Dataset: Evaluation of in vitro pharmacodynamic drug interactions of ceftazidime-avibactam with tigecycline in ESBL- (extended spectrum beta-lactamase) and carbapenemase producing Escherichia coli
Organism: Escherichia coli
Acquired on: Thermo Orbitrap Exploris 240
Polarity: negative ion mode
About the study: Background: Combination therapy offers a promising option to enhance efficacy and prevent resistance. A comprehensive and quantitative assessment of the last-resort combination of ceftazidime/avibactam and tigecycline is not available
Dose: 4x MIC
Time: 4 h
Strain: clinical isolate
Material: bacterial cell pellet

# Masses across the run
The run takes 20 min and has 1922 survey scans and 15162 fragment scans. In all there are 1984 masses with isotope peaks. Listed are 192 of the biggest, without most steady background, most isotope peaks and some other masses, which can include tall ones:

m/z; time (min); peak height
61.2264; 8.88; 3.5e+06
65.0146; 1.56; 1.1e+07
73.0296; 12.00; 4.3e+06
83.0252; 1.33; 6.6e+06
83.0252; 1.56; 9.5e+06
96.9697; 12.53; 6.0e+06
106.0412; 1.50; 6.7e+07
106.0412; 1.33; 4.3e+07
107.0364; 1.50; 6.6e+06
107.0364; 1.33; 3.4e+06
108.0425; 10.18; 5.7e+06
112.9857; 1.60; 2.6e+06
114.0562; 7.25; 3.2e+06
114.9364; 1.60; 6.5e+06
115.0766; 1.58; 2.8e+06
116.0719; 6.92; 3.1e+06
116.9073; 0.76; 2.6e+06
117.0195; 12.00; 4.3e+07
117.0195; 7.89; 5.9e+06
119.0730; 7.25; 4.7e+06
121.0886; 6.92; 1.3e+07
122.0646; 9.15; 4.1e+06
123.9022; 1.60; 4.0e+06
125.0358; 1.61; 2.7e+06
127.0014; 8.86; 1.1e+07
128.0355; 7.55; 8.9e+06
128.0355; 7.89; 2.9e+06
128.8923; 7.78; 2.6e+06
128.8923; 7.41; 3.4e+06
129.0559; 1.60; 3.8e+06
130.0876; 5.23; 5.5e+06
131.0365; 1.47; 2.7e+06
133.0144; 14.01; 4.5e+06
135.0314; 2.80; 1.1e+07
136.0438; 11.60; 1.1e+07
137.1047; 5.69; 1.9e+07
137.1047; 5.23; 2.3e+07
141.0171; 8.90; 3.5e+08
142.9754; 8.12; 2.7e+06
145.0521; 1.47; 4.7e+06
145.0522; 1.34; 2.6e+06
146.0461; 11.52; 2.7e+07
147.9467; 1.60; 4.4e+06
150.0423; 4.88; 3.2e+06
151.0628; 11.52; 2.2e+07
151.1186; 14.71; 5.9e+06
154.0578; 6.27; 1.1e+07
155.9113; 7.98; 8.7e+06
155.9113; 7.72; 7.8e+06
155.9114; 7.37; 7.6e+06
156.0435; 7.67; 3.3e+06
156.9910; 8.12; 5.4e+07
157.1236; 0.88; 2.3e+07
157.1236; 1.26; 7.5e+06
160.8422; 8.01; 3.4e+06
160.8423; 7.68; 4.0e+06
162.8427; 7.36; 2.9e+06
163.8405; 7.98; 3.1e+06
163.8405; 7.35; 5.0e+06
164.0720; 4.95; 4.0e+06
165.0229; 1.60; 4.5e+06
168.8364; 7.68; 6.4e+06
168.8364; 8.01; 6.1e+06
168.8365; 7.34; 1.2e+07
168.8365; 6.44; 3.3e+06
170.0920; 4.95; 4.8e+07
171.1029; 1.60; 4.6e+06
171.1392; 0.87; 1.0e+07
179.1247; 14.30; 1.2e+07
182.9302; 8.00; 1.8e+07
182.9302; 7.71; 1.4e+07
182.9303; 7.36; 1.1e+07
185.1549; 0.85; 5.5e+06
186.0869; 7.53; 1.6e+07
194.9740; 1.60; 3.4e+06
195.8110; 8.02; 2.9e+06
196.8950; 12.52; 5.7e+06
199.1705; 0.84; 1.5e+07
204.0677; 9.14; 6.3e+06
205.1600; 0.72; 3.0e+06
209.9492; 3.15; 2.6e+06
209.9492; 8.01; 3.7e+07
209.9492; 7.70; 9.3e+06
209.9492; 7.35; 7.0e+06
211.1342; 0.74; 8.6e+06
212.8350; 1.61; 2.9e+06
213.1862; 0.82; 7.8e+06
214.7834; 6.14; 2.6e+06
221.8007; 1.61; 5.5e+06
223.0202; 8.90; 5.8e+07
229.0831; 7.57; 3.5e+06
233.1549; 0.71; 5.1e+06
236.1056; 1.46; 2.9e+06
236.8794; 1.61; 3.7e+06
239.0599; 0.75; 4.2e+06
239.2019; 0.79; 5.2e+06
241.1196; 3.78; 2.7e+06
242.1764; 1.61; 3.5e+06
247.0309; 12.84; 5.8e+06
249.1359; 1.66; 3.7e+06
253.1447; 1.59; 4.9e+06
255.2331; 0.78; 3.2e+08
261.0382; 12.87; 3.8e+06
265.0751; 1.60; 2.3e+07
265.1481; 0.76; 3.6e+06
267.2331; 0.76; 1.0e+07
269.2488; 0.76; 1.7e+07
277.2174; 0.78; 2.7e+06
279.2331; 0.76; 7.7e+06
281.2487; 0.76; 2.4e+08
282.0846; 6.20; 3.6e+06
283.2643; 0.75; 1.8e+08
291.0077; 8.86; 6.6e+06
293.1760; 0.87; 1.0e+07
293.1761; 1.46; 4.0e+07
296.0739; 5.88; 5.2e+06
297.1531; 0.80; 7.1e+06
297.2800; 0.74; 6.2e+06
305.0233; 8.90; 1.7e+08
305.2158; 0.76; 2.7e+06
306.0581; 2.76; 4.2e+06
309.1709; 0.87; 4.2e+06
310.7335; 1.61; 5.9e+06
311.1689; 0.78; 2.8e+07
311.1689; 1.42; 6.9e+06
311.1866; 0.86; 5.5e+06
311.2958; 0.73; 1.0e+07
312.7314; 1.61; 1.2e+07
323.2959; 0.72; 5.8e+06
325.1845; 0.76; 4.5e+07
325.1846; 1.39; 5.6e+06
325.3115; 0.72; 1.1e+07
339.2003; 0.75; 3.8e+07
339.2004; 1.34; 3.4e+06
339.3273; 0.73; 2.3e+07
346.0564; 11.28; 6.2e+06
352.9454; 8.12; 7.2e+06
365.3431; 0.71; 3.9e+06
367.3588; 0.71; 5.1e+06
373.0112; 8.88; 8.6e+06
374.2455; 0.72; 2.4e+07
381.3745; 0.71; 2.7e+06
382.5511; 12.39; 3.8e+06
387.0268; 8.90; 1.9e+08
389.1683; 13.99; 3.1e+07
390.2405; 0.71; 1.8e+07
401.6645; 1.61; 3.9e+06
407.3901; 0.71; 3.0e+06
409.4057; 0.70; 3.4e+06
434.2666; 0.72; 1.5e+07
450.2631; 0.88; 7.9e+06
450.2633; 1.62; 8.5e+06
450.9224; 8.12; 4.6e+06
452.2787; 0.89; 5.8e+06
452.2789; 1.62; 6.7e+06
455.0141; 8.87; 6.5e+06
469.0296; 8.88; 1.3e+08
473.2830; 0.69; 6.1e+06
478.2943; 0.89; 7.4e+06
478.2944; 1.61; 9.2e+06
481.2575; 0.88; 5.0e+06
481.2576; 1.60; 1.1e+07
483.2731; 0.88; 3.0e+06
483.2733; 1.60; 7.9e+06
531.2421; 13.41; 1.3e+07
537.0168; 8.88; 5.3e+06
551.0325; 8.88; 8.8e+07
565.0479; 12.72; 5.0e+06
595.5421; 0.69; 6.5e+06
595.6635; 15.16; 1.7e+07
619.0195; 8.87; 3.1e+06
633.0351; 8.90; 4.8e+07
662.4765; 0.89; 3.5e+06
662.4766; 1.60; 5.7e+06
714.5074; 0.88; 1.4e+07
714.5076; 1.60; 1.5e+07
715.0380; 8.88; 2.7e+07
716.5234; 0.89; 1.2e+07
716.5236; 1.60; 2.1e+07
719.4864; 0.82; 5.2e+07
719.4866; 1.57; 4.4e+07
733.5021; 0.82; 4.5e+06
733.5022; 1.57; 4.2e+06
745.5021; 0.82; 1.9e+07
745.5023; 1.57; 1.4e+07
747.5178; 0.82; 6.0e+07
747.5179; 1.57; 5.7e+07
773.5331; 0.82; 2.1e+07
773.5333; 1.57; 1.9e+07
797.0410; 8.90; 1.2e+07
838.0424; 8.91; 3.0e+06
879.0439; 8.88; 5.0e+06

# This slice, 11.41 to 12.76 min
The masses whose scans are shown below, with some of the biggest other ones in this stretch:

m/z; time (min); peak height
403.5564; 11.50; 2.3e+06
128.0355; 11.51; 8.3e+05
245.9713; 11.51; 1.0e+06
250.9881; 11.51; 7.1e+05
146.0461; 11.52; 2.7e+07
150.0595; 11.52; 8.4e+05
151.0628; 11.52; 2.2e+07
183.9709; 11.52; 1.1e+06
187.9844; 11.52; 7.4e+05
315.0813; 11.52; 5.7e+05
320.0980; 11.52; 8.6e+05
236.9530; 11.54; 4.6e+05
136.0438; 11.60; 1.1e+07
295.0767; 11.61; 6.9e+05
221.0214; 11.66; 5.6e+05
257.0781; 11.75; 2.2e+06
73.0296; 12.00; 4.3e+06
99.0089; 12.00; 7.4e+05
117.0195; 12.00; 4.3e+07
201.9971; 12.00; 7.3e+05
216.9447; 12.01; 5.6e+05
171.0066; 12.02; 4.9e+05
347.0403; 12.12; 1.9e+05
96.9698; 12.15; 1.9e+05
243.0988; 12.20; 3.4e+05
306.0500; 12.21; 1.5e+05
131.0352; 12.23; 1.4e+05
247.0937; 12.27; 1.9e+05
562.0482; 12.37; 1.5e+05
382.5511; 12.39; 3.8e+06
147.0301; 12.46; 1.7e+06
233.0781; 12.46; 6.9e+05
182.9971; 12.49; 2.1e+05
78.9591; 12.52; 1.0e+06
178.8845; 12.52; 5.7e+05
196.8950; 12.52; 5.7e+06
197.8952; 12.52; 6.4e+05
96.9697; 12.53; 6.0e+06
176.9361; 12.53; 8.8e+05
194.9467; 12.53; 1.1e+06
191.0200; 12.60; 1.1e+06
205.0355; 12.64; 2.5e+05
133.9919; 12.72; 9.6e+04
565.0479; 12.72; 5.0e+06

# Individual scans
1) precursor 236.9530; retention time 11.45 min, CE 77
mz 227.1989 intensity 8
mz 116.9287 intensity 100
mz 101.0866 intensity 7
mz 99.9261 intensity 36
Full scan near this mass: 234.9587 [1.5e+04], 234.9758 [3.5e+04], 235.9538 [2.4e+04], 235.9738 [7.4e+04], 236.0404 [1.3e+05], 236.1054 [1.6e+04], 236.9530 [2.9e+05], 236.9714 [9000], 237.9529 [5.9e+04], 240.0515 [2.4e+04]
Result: Reads as inorganic or metal-containing ion.

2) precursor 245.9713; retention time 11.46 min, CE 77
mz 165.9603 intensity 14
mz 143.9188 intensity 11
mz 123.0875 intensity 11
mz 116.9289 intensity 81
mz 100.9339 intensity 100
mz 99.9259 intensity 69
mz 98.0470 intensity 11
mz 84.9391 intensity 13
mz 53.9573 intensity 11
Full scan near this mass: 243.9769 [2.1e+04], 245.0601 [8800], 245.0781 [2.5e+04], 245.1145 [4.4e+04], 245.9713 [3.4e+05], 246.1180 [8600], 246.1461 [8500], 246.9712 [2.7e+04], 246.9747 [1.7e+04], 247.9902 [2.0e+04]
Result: Reads as inorganic or metal-containing ion.

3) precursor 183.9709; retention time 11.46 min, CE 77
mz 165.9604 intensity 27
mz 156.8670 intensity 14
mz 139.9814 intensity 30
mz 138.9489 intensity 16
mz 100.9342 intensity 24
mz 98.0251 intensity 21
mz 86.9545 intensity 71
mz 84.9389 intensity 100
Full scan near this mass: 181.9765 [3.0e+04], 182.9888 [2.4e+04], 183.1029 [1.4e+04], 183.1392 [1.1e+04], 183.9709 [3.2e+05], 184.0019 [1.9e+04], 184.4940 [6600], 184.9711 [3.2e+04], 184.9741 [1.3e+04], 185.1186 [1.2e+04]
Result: Reads as inorganic or metal-containing ion.

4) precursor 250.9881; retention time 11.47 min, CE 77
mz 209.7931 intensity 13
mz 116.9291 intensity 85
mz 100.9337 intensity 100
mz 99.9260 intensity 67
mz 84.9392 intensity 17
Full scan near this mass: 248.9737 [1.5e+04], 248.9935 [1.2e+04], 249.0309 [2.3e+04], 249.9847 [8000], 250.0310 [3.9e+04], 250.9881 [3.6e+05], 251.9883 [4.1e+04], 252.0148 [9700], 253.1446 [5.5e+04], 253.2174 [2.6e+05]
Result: Reads as inorganic or metal-containing ion.

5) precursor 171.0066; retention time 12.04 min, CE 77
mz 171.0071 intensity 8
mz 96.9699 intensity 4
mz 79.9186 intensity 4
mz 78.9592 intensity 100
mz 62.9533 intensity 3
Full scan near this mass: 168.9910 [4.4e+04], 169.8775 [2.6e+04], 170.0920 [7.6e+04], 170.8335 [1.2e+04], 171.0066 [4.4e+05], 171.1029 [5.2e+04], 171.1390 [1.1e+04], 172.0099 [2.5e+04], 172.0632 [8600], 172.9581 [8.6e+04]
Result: Likely formula C3H9O6P ([M-H]-, ion C3H8O6P-).
Peak formulas, by exact mass:
78.9592 = O3P- (C3H8O3 lost)
96.9699 = H2O4P- (C3H6O2 lost)
171.0071 = C3H8O6P- precursor

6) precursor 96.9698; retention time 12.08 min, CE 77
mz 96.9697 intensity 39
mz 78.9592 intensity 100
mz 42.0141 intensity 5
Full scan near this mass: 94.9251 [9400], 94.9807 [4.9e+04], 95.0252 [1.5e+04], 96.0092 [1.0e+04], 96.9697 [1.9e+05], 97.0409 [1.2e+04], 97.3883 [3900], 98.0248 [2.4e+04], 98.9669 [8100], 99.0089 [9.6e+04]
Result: The ion is H2O4P-. Possibly formed in the source.
Peak formulas, by exact mass:
78.9592 = O3P- (H2O lost)
96.9697 = H2O4P- precursor

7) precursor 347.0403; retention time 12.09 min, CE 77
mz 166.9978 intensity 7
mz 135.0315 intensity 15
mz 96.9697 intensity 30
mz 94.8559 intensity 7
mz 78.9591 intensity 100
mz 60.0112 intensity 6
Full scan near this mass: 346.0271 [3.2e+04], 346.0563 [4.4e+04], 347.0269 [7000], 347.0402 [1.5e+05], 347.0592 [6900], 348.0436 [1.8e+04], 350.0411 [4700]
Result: C10H13N4O8P, seen as [M-H]-; assigned to Inosine-5'-monophosphate, O=c1nc[nH]c2c1ncn2C1OC(COP(=O)(O)O)C(O)C1O. Class: Purine nucleotides.
Peak formulas, by exact mass:
78.9591 = O3P- metaphosphate
96.9697 = H2O4P- dihydrogen phosphate
135.0315 = C5H3N4O- from *n1cnc2c(=O)nc[nH]c21
Structure candidates for C10H13N4O8P [M-H]-, most likely first:
Inosine-5'-monophosphate, O=c1nc[nH]c2c1ncn2C1OC(COP(=O)(O)O)C(O)C1O (0.90)
not listed (0.10)

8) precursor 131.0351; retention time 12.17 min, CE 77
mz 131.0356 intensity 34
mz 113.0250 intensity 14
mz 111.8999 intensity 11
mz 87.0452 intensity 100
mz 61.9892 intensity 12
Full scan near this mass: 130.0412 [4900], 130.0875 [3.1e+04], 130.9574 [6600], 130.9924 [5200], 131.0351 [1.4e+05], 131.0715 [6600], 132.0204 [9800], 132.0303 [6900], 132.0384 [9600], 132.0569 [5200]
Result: The ion is C5H7O4-. Class: Fatty Acyls.
Peak formulas, by exact mass:
87.0452 = C4H7O2- (CO2 lost)
113.0250 = C5H5O3- (H2O lost)
131.0356 = C5H7O4- precursor

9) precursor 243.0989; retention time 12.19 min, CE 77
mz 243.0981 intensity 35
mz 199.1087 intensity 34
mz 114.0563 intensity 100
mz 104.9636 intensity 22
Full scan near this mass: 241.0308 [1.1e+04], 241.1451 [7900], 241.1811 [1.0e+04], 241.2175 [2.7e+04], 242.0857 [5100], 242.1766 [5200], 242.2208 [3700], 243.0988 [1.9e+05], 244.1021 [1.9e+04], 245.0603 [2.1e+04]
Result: Likely formula C10H16N2O5 ([M-H]-, ion C10H15N2O5-). Class: Carboxylic acids and derivatives.
Peak formulas, by exact mass:
114.0563 = C5H8NO2-
199.1087 = C9H15N2O3- (CO2 lost)
243.0981 = C10H15N2O5- precursor
Structure candidates for C10H16N2O5 [M-H]-, most likely first:
Glu-Pro, NC(CCC(=O)O)C(=O)N1CCCC1C(=O)O (0.12)
gamma-Glutamylproline, NC(CCC(=O)N1CCCC1C(=O)O)C(=O)O (0.03)
not listed (0.85)

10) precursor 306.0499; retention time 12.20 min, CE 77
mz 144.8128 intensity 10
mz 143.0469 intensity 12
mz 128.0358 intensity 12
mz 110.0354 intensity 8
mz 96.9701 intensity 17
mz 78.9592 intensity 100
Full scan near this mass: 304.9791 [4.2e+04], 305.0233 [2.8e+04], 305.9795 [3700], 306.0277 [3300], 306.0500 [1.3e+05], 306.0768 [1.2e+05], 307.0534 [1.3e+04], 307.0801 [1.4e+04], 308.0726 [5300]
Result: C9H14N3O7P, seen as [M-H]-; assigned to 2'-deoxycytidine 5'-monophosphate, Nc1ccn(C2CC(O)C(COP(=O)(O)O)O2)c(=O)n1. Class: Pyrimidine nucleotides.
Peak formulas, by exact mass:
78.9592 = O3P- metaphosphate
96.9701 = H2O4P- dihydrogen phosphate
110.0354 = C4H4N3O- from *n1ccc(N)nc1=O
128.0358 = C5H6NO3-
143.0469 = C5H7N2O3-
Structure candidates for C9H14N3O7P [M-H]-, most likely first:
2'-deoxycytidine 5'-monophosphate, Nc1ccn(C2CC(O)C(COP(=O)(O)O)O2)c(=O)n1 (0.91)
not listed (0.09)

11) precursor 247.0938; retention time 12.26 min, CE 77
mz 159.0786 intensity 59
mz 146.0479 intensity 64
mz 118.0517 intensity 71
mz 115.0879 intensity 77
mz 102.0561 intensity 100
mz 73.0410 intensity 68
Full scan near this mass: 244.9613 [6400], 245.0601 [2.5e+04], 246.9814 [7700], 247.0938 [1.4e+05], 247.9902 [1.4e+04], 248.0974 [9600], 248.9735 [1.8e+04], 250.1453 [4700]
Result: Likely formula C9H16N2O6 ([M-H]-, ion C9H15N2O6-). Class: Carboxylic acids and derivatives.
Peak formulas, by exact mass:
73.0410 = C2H5N2O-
102.0561 = C4H8NO2-
115.0879 = C5H11N2O-
118.0517 = C4H8NO3-
146.0479 = C8H6N2O-•
159.0786 = C6H11N2O3- (C3H4O3 lost)
Structure candidates for C9H16N2O6 [M-H]-, most likely first:
Thr-Glu, CC(O)C(N)C(=O)NC(CCC(=O)O)C(=O)O (0.41)
not listed (0.59)

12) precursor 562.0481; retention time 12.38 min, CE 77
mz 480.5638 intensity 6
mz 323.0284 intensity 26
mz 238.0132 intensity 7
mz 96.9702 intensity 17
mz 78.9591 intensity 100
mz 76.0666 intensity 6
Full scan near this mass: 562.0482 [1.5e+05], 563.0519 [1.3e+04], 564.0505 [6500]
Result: Likely formula C15H23N3O16P2 ([M-H]-, ion C15H22N3O16P2-). Class: Pyrimidine nucleotides.
Peak formulas, by exact mass:
78.9591 = O3P-
96.9702 = H2O4P-
238.0132 = C6H9NO7P-
323.0284 = C9H12N2O9P-
Structure candidates for C15H23N3O16P2 [M-H]-, most likely first:
UDP-4-deoxy-4-formamido-arabinopyranose, O=CNC1COC(OP(=O)(O)OP(=O)(O)OCC2OC(n3ccc(=O)[nH]c3=O)C(O)C2O)C(O)C1O (0.15)
not listed (0.85)

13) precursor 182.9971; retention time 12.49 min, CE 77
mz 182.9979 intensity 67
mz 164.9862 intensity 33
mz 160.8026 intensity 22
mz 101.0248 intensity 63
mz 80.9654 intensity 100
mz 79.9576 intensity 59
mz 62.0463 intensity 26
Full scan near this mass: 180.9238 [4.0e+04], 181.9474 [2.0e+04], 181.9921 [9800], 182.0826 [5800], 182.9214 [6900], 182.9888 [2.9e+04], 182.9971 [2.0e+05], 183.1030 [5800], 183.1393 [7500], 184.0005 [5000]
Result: The ion is C4H7O6S-.
Peak formulas, by exact mass:
80.9654 = HO3S-
101.0248 = C4H5O3- (H2O3S lost)
164.9862 = C4H5O5S- (H2O lost)
182.9979 = C4H7O6S- precursor

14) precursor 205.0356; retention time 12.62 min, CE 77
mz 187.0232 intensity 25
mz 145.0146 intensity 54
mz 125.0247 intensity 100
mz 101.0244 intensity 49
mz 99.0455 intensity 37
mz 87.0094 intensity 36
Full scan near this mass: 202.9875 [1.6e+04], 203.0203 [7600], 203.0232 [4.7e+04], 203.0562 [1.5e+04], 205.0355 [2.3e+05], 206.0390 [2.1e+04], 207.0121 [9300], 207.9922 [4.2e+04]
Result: The ion is C7H9O7-. Class: Carboxylic acids and derivatives.
Peak formulas, by exact mass:
87.0094 = C3H3O3-
99.0455 = C5H7O2-
101.0244 = C4H5O3-
125.0247 = C6H5O3- (CH4O4 lost)
145.0146 = C5H5O5- (C2H4O2 lost)

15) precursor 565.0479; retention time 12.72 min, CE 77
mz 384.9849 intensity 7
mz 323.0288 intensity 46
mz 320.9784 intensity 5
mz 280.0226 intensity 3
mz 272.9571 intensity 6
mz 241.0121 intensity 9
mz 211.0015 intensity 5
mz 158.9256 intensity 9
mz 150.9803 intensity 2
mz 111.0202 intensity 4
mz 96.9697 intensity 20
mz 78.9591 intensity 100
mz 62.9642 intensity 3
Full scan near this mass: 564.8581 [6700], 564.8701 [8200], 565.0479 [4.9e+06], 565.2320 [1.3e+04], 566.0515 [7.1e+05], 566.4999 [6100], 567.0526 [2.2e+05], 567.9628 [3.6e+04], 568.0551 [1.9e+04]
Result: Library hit: Uridine diphosphate glucose; C15H24N2O17P2; [M-H]-; O=c1ccn(C2OC(COP(=O)(O)OP(=O)(O)OC3OC(CO)C(O)C(O)C3O)C(O)C2O)c(=O)[nH]1. No standard was run, so an isomer is possible.
Peak formulas, by exact mass:
78.9591 = O3P-
96.9697 = H2O4P-
111.0202 = C4H3N2O2-
150.9803 = C3H4O5P-
211.0015 = C5H8O7P-
241.0121 = C6H10O8P-
272.9571 = C5H7O9P2-
280.0226 = C8H11NO8P-
320.9784 = C6H11O11P2-
323.0288 = C9H12N2O9P-
384.9849 = C9H11N2O11P2-

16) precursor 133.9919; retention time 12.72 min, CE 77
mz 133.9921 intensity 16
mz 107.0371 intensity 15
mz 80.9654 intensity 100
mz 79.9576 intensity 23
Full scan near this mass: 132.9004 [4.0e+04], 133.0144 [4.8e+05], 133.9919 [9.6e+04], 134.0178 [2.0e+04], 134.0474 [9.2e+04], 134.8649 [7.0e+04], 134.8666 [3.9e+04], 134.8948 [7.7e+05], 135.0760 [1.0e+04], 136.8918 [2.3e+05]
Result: Likely 2-cyanoethanesulfonic acid, N#CCCS(=O)(=O)O (C3H5NO3S, [M-H]-). Class: Organic sulfonic acids and derivatives. The spectrum may be mixed.
Peak formulas, by exact mass:
80.9654 = HO3S- (C3H3N lost)
133.9921 = C3H4NO3S- precursor
Structure candidates for C3H5NO3S [M-H]-, most likely first:
2-cyanoethanesulfonic acid, N#CCCS(=O)(=O)O (0.78)
not listed (0.22)

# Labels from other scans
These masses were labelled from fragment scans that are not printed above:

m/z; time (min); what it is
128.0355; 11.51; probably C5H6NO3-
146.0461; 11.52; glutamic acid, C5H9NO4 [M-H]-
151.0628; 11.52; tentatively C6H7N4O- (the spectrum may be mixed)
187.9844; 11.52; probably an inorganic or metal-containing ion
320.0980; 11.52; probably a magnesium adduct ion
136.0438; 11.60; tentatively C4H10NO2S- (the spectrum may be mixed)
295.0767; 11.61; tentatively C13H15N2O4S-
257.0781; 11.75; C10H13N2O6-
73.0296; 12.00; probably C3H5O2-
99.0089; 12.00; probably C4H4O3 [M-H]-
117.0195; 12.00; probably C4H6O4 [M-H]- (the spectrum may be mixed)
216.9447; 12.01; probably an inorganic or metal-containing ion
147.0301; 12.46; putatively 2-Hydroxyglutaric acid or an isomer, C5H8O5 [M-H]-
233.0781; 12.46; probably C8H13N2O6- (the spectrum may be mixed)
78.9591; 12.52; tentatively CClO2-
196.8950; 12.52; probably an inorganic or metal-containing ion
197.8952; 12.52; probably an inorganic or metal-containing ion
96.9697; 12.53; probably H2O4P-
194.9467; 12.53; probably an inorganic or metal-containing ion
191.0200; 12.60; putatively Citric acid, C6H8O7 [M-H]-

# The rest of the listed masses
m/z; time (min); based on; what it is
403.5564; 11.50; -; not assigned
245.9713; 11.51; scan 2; probably an inorganic or metal-containing ion
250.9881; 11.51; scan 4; probably an inorganic or metal-containing ion
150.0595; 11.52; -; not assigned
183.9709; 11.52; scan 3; probably an inorganic or metal-containing ion
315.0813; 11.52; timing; probably [2M+Na-2H]- of the molecule that gives 146.0461 (glutamic acid)
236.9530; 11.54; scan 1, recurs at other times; probably an inorganic or metal-containing ion (perhaps background, or a peak's tail)
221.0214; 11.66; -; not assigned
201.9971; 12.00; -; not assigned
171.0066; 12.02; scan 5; probably C3H9O6P [M-H]-
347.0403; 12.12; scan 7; Inosine-5'-monophosphate, C10H13N4O8P [M-H]-
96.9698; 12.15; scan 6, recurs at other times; probably H2O4P- (perhaps background, or a peak's tail)
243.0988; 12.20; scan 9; probably C10H16N2O5 [M-H]-
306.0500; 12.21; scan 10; 2'-deoxycytidine 5'-monophosphate, C9H14N3O7P [M-H]-
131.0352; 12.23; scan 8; C5H7O4-
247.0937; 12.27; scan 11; probably C9H16N2O6 [M-H]-
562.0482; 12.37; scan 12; probably C15H23N3O16P2 [M-H]-
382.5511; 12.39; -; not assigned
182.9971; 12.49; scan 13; C4H7O6S-
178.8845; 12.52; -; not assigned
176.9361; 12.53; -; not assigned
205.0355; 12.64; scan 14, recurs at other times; C7H9O7- (perhaps background, or a peak's tail)
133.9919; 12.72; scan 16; likely 2-cyanoethanesulfonic acid, C3H5NO3S [M-H]- (the spectrum may be mixed)
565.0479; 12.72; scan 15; putatively Uridine diphosphate glucose or an isomer, C15H24N2O17P2 [M-H]-

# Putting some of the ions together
- At 11.52 min, 2 masses probably come from one molecule, glutamic acid (C5H9NO4): 146.0461 [M-H]- and 315.0813 [2M+Na-2H]-.